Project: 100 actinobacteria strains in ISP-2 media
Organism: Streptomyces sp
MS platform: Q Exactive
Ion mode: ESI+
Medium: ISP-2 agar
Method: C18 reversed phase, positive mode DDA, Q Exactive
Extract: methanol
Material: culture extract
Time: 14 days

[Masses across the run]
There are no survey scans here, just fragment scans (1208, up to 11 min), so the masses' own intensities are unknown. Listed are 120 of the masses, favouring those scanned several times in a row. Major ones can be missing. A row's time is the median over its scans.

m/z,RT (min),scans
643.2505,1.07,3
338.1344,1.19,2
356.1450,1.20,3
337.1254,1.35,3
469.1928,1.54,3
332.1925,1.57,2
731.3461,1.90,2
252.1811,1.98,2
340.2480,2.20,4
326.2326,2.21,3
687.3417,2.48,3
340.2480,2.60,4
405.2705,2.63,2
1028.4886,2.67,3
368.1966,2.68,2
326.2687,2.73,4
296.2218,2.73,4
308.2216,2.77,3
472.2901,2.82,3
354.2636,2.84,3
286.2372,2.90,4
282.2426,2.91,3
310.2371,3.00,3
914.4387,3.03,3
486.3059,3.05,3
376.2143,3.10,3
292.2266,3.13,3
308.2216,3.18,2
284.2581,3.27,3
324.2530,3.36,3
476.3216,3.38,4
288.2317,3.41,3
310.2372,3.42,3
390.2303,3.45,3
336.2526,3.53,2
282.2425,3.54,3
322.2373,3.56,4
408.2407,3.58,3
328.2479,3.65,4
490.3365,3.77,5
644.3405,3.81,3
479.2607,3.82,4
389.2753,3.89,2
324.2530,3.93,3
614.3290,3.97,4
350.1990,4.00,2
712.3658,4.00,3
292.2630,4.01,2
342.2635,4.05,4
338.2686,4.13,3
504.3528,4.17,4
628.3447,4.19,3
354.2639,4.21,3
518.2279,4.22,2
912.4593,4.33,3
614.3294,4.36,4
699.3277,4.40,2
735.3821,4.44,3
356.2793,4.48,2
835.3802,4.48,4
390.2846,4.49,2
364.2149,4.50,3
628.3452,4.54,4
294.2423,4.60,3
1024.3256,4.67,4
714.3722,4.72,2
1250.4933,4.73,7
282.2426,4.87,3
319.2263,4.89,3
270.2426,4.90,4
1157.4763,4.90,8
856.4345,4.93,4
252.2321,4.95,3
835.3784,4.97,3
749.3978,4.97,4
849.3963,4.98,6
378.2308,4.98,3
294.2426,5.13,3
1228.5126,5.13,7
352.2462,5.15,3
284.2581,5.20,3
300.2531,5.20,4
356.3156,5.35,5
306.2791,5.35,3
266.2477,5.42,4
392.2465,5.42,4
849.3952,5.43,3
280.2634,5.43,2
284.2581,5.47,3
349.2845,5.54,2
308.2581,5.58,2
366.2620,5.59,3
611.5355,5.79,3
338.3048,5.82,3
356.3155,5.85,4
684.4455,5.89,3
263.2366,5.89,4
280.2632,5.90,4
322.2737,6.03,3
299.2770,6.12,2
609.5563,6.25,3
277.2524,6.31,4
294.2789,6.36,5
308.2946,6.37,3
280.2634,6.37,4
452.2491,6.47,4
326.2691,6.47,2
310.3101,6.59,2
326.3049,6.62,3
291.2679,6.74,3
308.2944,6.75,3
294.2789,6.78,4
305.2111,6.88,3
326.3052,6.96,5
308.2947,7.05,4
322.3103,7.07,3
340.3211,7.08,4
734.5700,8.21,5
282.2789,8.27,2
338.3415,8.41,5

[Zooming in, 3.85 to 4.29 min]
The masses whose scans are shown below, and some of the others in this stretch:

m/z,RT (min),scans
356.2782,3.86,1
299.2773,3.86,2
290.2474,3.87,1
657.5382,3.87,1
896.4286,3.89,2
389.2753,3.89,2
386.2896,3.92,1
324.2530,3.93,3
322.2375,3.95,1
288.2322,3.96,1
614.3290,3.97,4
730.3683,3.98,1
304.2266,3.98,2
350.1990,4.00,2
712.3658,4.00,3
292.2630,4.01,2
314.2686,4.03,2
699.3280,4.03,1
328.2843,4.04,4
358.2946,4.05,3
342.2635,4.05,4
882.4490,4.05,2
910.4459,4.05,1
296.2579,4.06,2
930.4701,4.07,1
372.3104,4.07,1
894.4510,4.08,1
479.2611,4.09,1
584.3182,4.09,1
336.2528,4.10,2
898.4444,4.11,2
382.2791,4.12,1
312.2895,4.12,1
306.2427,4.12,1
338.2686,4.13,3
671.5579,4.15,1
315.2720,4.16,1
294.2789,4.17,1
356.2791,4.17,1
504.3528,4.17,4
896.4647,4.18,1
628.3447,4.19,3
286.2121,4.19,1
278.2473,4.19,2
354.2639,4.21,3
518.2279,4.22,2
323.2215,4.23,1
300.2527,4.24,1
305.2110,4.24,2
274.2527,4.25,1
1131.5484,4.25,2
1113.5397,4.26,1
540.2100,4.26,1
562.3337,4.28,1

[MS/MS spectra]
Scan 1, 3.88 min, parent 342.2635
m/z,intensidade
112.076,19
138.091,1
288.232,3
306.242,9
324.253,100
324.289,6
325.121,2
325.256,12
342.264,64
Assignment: The ion is C19H36NO4+.
Assigned peaks: 342.264: C19H36NO4+ (precursor) | 324.253: C19H34NO3+ (loss of H2O) | 306.242: C19H32NO2+ (loss of 2 H2O) | 112.076: C6H10NO+

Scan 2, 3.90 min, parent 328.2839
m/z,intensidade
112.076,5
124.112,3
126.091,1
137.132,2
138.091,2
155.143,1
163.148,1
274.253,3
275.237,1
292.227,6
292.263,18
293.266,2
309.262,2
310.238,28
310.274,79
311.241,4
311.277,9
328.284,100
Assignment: The ion is C19H38NO3+.
Assigned peaks: 328.284: C19H38NO3+ (precursor) | 310.274: C19H36NO2+ (loss of H2O) | 292.263: C19H34NO+ (loss of 2 H2O) | 124.112: C8H14N+ | 112.076: C6H10NO+

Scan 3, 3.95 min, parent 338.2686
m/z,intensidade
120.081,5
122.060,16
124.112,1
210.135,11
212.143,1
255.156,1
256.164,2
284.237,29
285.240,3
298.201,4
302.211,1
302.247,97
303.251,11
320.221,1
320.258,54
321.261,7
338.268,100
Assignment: Likely formula C20H35NO3 ([M+H]+, ion C20H36NO3+).
Assigned peaks: 338.268: C20H36NO3+ (precursor) | 320.258: C20H34NO2+ (loss of H2O) | 302.247: C20H32NO+ (loss of 2 H2O) | 284.237: C20H30N+ (loss of 3 H2O) | 122.060: C7H8NO+ | 120.081: C8H10N+

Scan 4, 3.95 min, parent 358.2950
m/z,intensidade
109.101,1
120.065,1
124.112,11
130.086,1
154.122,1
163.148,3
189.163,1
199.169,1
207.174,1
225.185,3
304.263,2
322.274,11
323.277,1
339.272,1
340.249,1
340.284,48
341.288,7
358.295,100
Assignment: The ion is C20H40NO4+.
Assigned peaks: 358.295: C20H40NO4+ (precursor) | 340.284: C20H38NO3+ (loss of H2O) | 322.274: C20H36NO2+ (loss of 2 H2O) | 225.185: C14H25O2+ (loss of C6H15NO2) | 163.148: C12H19+ | 124.112: C8H14N+

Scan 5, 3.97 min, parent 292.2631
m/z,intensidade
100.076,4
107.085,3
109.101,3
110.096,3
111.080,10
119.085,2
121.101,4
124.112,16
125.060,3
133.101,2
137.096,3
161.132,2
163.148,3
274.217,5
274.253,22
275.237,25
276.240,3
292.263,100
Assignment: The ion is C19H34NO+.
Assigned peaks: 292.263: C19H34NO+ (precursor) | 275.237: C19H31O+ (loss of NH3) | 274.253: C19H32N+ (loss of H2O) | 163.148: C12H19+ (loss of C7H15NO) | 161.132: C12H17+ (loss of C7H17NO) | 137.096: C9H13O+ (loss of C10H21N) | 133.101: C10H13+ (loss of C9H21NO) | 124.112: C8H14N+ (loss of C11H20O) | 121.101: C9H13+ (loss of C10H21NO) | 119.085: C9H11+ (loss of C10H23NO) | 111.080: C7H11O+ (loss of C12H23N) | 110.096: C7H12N+ (loss of C12H22O) | 109.101: C8H13+ (loss of C11H21NO) | 107.085: C8H11+ (loss of C11H23NO) | 100.076: C5H10NO+ (loss of C14H24)

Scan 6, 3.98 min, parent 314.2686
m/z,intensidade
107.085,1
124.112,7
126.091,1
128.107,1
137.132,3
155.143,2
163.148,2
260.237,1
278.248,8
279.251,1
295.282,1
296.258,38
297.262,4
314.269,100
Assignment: Likely formula C18H35NO3 ([M+H]+, ion C18H36NO3+).
Assigned peaks: 314.269: C18H36NO3+ (precursor) | 296.258: C18H34NO2+ (loss of H2O) | 278.248: C18H32NO+ (loss of 2 H2O) | 163.148: C12H19+ | 155.143: C10H19O+ (loss of C8H17NO2) | 137.132: C10H17+ (loss of C8H19NO3) | 124.112: C8H14N+ (loss of C10H22O3)

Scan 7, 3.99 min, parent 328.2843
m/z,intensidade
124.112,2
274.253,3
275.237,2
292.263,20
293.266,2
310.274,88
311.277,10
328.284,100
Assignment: The ion is C19H38NO3+.
Assigned peaks: 328.284: C19H38NO3+ (precursor) | 310.274: C19H36NO2+ (loss of H2O) | 292.263: C19H34NO+ (loss of 2 H2O)

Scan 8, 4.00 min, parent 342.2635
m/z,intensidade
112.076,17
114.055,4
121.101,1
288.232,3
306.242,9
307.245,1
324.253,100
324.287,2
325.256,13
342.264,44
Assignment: The ion is C19H36NO4+.
Assigned peaks: 342.264: C19H36NO4+ (precursor) | 324.253: C19H34NO3+ (loss of H2O) | 306.242: C19H32NO2+ (loss of 2 H2O) | 114.055: C5H8NO2+ | 112.076: C6H10NO+

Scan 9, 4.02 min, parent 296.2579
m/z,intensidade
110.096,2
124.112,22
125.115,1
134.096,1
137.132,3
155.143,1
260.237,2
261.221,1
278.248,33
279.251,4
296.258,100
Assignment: The ion is C18H34NO2+.
Assigned peaks: 296.258: C18H34NO2+ (precursor) | 278.248: C18H32NO+ (loss of H2O) | 260.237: C18H30N+ (loss of 2 H2O) | 137.132: C10H17+ (loss of C8H17NO2) | 124.112: C8H14N+ (loss of C10H20O2) | 110.096: C7H12N+ (loss of C11H22O2)

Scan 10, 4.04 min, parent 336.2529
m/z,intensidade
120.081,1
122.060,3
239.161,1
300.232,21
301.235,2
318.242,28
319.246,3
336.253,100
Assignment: Best ion formula, uncertain: C18H35NNaO3+. This ion alone may not settle the call.

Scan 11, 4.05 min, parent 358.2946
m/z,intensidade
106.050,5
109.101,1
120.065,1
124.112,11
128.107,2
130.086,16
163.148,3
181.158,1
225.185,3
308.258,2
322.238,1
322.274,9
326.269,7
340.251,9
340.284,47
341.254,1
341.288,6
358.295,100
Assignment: The ion is C20H40NO4+.
Assigned peaks: 358.295: C20H40NO4+ (precursor) | 340.284: C20H38NO3+ (loss of H2O) | 326.269: C19H36NO3+ (loss of CH4O) | 322.274: C20H36NO2+ (loss of 2 H2O) | 308.258: C19H34NO2+ | 225.185: C14H25O2+ (loss of C6H15NO2) | 163.148: C12H19+ | 130.086: C6H12NO2+ | 124.112: C8H14N+ | 106.050: C3H8NO3+

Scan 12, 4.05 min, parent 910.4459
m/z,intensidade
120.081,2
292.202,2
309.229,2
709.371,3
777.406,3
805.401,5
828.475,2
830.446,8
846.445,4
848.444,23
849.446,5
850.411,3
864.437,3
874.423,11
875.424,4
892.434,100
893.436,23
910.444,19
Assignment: Precursor loses H2O to 892.434, 2 H2O to 874.423.

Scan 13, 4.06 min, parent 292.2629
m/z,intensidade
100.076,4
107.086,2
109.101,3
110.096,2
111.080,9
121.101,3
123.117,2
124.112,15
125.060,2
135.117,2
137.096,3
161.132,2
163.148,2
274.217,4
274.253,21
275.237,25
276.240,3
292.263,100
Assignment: The ion is C19H34NO+.
Assigned peaks: 292.263: C19H34NO+ (precursor) | 275.237: C19H31O+ (loss of NH3) | 274.253: C19H32N+ (loss of H2O) | 163.148: C12H19+ (loss of C7H15NO) | 161.132: C12H17+ (loss of C7H17NO) | 137.096: C9H13O+ (loss of C10H21N) | 135.117: C10H15+ (loss of C9H19NO) | 124.112: C8H14N+ (loss of C11H20O) | 123.117: C9H15+ (loss of C10H19NO) | 121.101: C9H13+ (loss of C10H21NO) | 111.080: C7H11O+ (loss of C12H23N) | 110.096: C7H12N+ (loss of C12H22O) | 109.101: C8H13+ (loss of C11H21NO) | 107.086: C8H11+ (loss of C11H23NO) | 100.076: C5H10NO+ (loss of C14H24)

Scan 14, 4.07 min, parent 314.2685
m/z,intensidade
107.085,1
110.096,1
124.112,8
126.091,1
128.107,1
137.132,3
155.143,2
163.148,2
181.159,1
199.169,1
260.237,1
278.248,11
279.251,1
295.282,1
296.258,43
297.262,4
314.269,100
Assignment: Likely formula C18H35NO3 ([M+H]+, ion C18H36NO3+).
Assigned peaks: 314.269: C18H36NO3+ (precursor) | 296.258: C18H34NO2+ (loss of H2O) | 278.248: C18H32NO+ (loss of 2 H2O) | 163.148: C12H19+ | 155.143: C10H19O+ (loss of C8H17NO2) | 137.132: C10H17+ (loss of C8H19NO3) | 124.112: C8H14N+ (loss of C10H22O3)

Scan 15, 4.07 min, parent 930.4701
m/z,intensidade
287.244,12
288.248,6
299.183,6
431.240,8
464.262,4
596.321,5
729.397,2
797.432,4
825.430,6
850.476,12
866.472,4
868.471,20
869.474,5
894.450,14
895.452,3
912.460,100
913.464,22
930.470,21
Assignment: Precursor loses H2O to 912.460, 2 H2O to 894.450.

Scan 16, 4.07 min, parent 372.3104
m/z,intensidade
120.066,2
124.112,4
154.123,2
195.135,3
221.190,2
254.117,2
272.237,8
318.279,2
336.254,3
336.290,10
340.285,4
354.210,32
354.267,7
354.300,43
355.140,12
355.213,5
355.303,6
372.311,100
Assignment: The ion is C21H42NO4+.
Assigned peaks: 372.311: C21H42NO4+ (precursor) | 354.300: C21H40NO3+ (loss of H2O) | 340.285: C20H38NO3+ (loss of CH4O) | 336.290: C21H38NO2+ (loss of 2 H2O) | 272.237: C19H30N+ | 154.123: C9H16NO+ | 124.112: C8H14N+

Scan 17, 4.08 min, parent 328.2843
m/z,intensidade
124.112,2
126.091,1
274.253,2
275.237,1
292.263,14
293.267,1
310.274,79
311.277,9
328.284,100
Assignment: The ion is C19H38NO3+.
Assigned peaks: 328.284: C19H38NO3+ (precursor) | 310.274: C19H36NO2+ (loss of H2O) | 292.263: C19H34NO+ (loss of 2 H2O)

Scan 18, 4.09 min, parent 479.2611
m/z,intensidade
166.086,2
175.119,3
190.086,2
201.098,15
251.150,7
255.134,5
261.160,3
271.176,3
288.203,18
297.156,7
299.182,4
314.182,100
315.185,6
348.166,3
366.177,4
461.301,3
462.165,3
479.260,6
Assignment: Likely formula C22H34N6O6 ([M+H]+, ion C22H35N6O6+). Class: Carboxylic acids and derivatives.
Assigned peaks: 479.260: C22H35N6O6+ (precursor) | 366.177: C16H24N5O5+ (loss of C6H11NO) | 314.182: C13H24N5O4+ (loss of C9H11NO2) | 299.182: C12H23N6O3+ (loss of C10H12O3) | 297.156: C13H21N4O4+ (loss of C9H14N2O2) | 288.203: C12H26N5O3+ (loss of C10H9NO3) | 255.134: C12H19N2O4+ | 201.098: C7H13N4O3+

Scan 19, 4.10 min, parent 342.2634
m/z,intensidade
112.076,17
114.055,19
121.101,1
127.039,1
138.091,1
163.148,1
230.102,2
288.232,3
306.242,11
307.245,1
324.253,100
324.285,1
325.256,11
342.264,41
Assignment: The ion is C19H36NO4+.
Assigned peaks: 342.264: C19H36NO4+ (precursor) | 324.253: C19H34NO3+ (loss of H2O) | 306.242: C19H32NO2+ (loss of 2 H2O) | 114.055: C5H8NO2+ | 112.076: C6H10NO+

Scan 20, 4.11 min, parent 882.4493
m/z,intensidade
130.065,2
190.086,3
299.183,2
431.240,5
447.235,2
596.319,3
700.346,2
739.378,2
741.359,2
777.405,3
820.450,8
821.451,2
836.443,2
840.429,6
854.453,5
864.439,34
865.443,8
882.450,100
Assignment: Precursor loses H2O to 864.439, CO to 854.453. Small ions: 130.065 C9H8N+.

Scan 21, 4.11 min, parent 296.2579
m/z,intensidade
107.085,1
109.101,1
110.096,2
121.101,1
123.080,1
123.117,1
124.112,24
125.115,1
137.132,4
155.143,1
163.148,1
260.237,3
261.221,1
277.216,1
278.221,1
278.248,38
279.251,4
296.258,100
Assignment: The ion is C18H34NO2+.
Assigned peaks: 296.258: C18H34NO2+ (precursor) | 278.248: C18H32NO+ (loss of H2O) | 260.237: C18H30N+ (loss of 2 H2O) | 137.132: C10H17+ (loss of C8H17NO2) | 124.112: C8H14N+ (loss of C10H20O2) | 110.096: C7H12N+ (loss of C11H22O2)

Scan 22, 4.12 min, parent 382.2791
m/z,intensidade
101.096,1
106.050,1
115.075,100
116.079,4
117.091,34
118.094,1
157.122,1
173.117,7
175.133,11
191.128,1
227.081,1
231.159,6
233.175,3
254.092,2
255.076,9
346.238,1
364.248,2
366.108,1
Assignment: Likely formula C18H36O7 ([M+NH4]+, ion C18H40NO7+). Class: Organooxygen compounds.
Assigned peaks: 175.133: C9H19O3+ | 173.117: C9H17O3+ | 117.091: C6H13O2+ | 115.075: C6H11O2+
Chance of each structure for C18H36O7 [M+NH4]+: CC(O)COC(C)COC(C)COC(C)COC(C)COCC1CO1 (in silico): 7% | CC(O)COC(C)COCC(C)OCC(C)OCC1COC(C)(C)O1: 4% | CC(=O)COCC(C)OCC(C)OCC(C)OCC(C)OCC(C)O (in silico): 3% | something else: 86%

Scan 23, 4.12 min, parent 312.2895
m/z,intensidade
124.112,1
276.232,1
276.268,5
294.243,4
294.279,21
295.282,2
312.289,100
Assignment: Likely formula C19H37NO2 ([M+H]+, ion C19H38NO2+).
Assigned peaks: 312.289: C19H38NO2+ (precursor) | 294.279: C19H36NO+ (loss of H2O) | 276.268: C19H34N+ (loss of 2 H2O)

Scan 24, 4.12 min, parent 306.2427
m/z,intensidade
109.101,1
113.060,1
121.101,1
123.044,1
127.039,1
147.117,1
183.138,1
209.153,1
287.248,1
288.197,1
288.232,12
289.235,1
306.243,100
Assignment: The ion is C19H32NO2+.
Assigned peaks: 306.243: C19H32NO2+ (precursor) | 288.232: C19H30NO+ (loss of H2O) | 209.153: C13H21O2+ (loss of C6H11N) | 183.138: C11H19O2+ (loss of C8H13N) | 147.117: C11H15+ (loss of C8H17NO2) | 123.044: C7H7O2+ (loss of C12H25N) | 121.101: C9H13+ (loss of C10H19NO2) | 113.060: C6H9O2+ (loss of C13H23N) | 109.101: C8H13+ (loss of C11H19NO2)

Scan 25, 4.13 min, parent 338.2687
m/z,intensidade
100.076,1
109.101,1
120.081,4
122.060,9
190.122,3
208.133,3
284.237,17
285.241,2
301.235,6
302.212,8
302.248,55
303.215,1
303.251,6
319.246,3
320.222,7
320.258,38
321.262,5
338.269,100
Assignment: Likely formula C20H35NO3 ([M+H]+, ion C20H36NO3+).
Assigned peaks: 338.269: C20H36NO3+ (precursor) | 320.258: C20H34NO2+ (loss of H2O) | 302.248: C20H32NO+ (loss of 2 H2O) | 284.237: C20H30N+ (loss of 3 H2O) | 208.133: C12H18NO2+ (loss of C8H18O) | 122.060: C7H8NO+ | 120.081: C8H10N+

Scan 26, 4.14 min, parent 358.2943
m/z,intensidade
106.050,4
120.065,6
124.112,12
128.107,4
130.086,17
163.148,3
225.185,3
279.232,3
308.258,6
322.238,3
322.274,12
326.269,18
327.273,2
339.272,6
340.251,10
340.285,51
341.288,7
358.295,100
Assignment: The ion is C20H40NO4+.
Assigned peaks: 358.295: C20H40NO4+ (precursor) | 340.285: C20H38NO3+ (loss of H2O) | 326.269: C19H36NO3+ (loss of CH4O) | 322.274: C20H36NO2+ (loss of 2 H2O) | 308.258: C19H34NO2+ | 279.232: C18H31O2+ | 225.185: C14H25O2+ (loss of C6H15NO2) | 163.148: C12H19+ | 130.086: C6H12NO2+ | 128.107: C7H14NO+ | 124.112: C8H14N+ | 120.065: C4H10NO3+ | 106.050: C3H8NO3+

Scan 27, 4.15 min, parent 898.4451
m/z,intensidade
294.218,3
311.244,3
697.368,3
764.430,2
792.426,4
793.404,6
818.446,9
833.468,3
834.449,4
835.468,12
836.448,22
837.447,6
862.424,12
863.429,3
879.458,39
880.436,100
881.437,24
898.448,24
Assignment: Precursor loses H2O to 880.436, 2 H2O to 862.424.

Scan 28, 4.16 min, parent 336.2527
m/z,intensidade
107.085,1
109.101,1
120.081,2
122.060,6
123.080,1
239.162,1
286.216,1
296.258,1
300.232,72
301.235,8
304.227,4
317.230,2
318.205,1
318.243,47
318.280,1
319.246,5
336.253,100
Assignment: Best ion formula, uncertain: C18H35NNaO3+. This ion alone may not settle the call.

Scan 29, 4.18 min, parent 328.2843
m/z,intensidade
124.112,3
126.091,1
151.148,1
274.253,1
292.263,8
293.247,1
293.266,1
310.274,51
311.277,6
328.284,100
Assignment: The ion is C19H38NO3+.
Assigned peaks: 328.284: C19H38NO3+ (precursor) | 310.274: C19H36NO2+ (loss of H2O) | 292.263: C19H34NO+ (loss of 2 H2O) | 124.112: C8H14N+

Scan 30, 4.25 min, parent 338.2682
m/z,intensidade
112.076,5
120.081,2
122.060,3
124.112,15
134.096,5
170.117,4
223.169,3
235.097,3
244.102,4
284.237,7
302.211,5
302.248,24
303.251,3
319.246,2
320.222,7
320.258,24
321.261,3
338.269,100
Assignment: Likely formula C20H35NO3 ([M+H]+, ion C20H36NO3+).
Assigned peaks: 338.269: C20H36NO3+ (precursor) | 320.258: C20H34NO2+ (loss of H2O) | 302.248: C20H32NO+ (loss of 2 H2O) | 284.237: C20H30N+ (loss of 3 H2O) | 223.169: C14H23O2+ (loss of C6H13NO) | 170.117: C9H16NO2+ (loss of C11H20O) | 134.096: C9H12N+ | 124.112: C8H14N+ | 122.060: C7H8NO+ | 120.081: C8H10N+ | 112.076: C6H10NO+

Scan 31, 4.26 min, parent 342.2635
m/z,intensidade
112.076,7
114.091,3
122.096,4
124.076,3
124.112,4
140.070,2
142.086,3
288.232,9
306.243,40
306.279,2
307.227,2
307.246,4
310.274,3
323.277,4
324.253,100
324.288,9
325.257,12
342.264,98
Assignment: The ion is C19H36NO4+.
Assigned peaks: 342.264: C19H36NO4+ (precursor) | 324.253: C19H34NO3+ (loss of H2O) | 306.243: C19H32NO2+ (loss of 2 H2O) | 288.232: C19H30NO+ (loss of 3 H2O) | 112.076: C6H10NO+

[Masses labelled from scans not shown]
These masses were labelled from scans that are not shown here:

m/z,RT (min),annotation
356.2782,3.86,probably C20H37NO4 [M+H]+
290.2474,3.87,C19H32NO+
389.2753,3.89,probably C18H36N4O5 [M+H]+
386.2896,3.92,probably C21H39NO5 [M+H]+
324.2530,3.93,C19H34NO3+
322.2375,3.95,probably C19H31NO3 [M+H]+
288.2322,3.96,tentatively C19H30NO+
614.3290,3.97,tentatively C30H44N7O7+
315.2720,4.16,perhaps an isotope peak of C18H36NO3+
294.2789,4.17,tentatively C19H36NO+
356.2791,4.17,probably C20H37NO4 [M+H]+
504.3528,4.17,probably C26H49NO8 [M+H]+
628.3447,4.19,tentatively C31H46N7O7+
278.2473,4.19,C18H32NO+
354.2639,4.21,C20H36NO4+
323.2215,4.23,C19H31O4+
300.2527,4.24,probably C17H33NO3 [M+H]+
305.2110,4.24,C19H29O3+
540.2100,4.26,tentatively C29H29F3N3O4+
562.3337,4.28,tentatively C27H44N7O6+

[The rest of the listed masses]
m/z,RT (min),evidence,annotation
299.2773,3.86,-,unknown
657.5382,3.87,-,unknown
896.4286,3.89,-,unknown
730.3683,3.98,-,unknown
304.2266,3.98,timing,probably [M+H-H2O]+ of the molecule that gives 322.2375 (C19H31NO3)
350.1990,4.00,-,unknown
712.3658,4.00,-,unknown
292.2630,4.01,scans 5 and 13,C19H34NO+
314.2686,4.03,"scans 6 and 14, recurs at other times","probably C18H35NO3 [M+H]+ (perhaps background, or a peak's tail)"
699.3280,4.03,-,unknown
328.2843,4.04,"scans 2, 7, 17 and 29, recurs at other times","C19H38NO3+ (perhaps background, or a peak's tail)"
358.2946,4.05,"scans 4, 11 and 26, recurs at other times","C20H40NO4+ (perhaps background, or a peak's tail)"
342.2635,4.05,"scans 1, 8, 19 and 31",C19H36NO4+
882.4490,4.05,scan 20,unknown
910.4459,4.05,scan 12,unknown
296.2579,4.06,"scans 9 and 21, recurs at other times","C18H34NO2+ (perhaps background, or a peak's tail)"
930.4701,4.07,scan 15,unknown
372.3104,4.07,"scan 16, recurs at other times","C21H42NO4+ (perhaps background, or a peak's tail)"
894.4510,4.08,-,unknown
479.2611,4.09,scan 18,probably C22H34N6O6 [M+H]+
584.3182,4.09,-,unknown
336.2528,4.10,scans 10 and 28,tentatively C18H35NNaO3+
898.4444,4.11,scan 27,unknown
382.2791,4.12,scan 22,probably C18H36O7 [M+NH4]+
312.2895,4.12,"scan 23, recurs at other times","probably C19H37NO2 [M+H]+ (perhaps background, or a peak's tail)"
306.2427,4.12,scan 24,C19H32NO2+
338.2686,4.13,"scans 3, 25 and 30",probably C20H35NO3 [M+H]+
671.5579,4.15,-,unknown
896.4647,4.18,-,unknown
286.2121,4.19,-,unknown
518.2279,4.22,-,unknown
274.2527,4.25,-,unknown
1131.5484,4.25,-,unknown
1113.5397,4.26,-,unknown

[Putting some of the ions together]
- At 3.95 min, 2 masses probably come from one molecule, C19H31NO3: 322.2375 [M+H]+ and 304.2266 [M+H-H2O]+.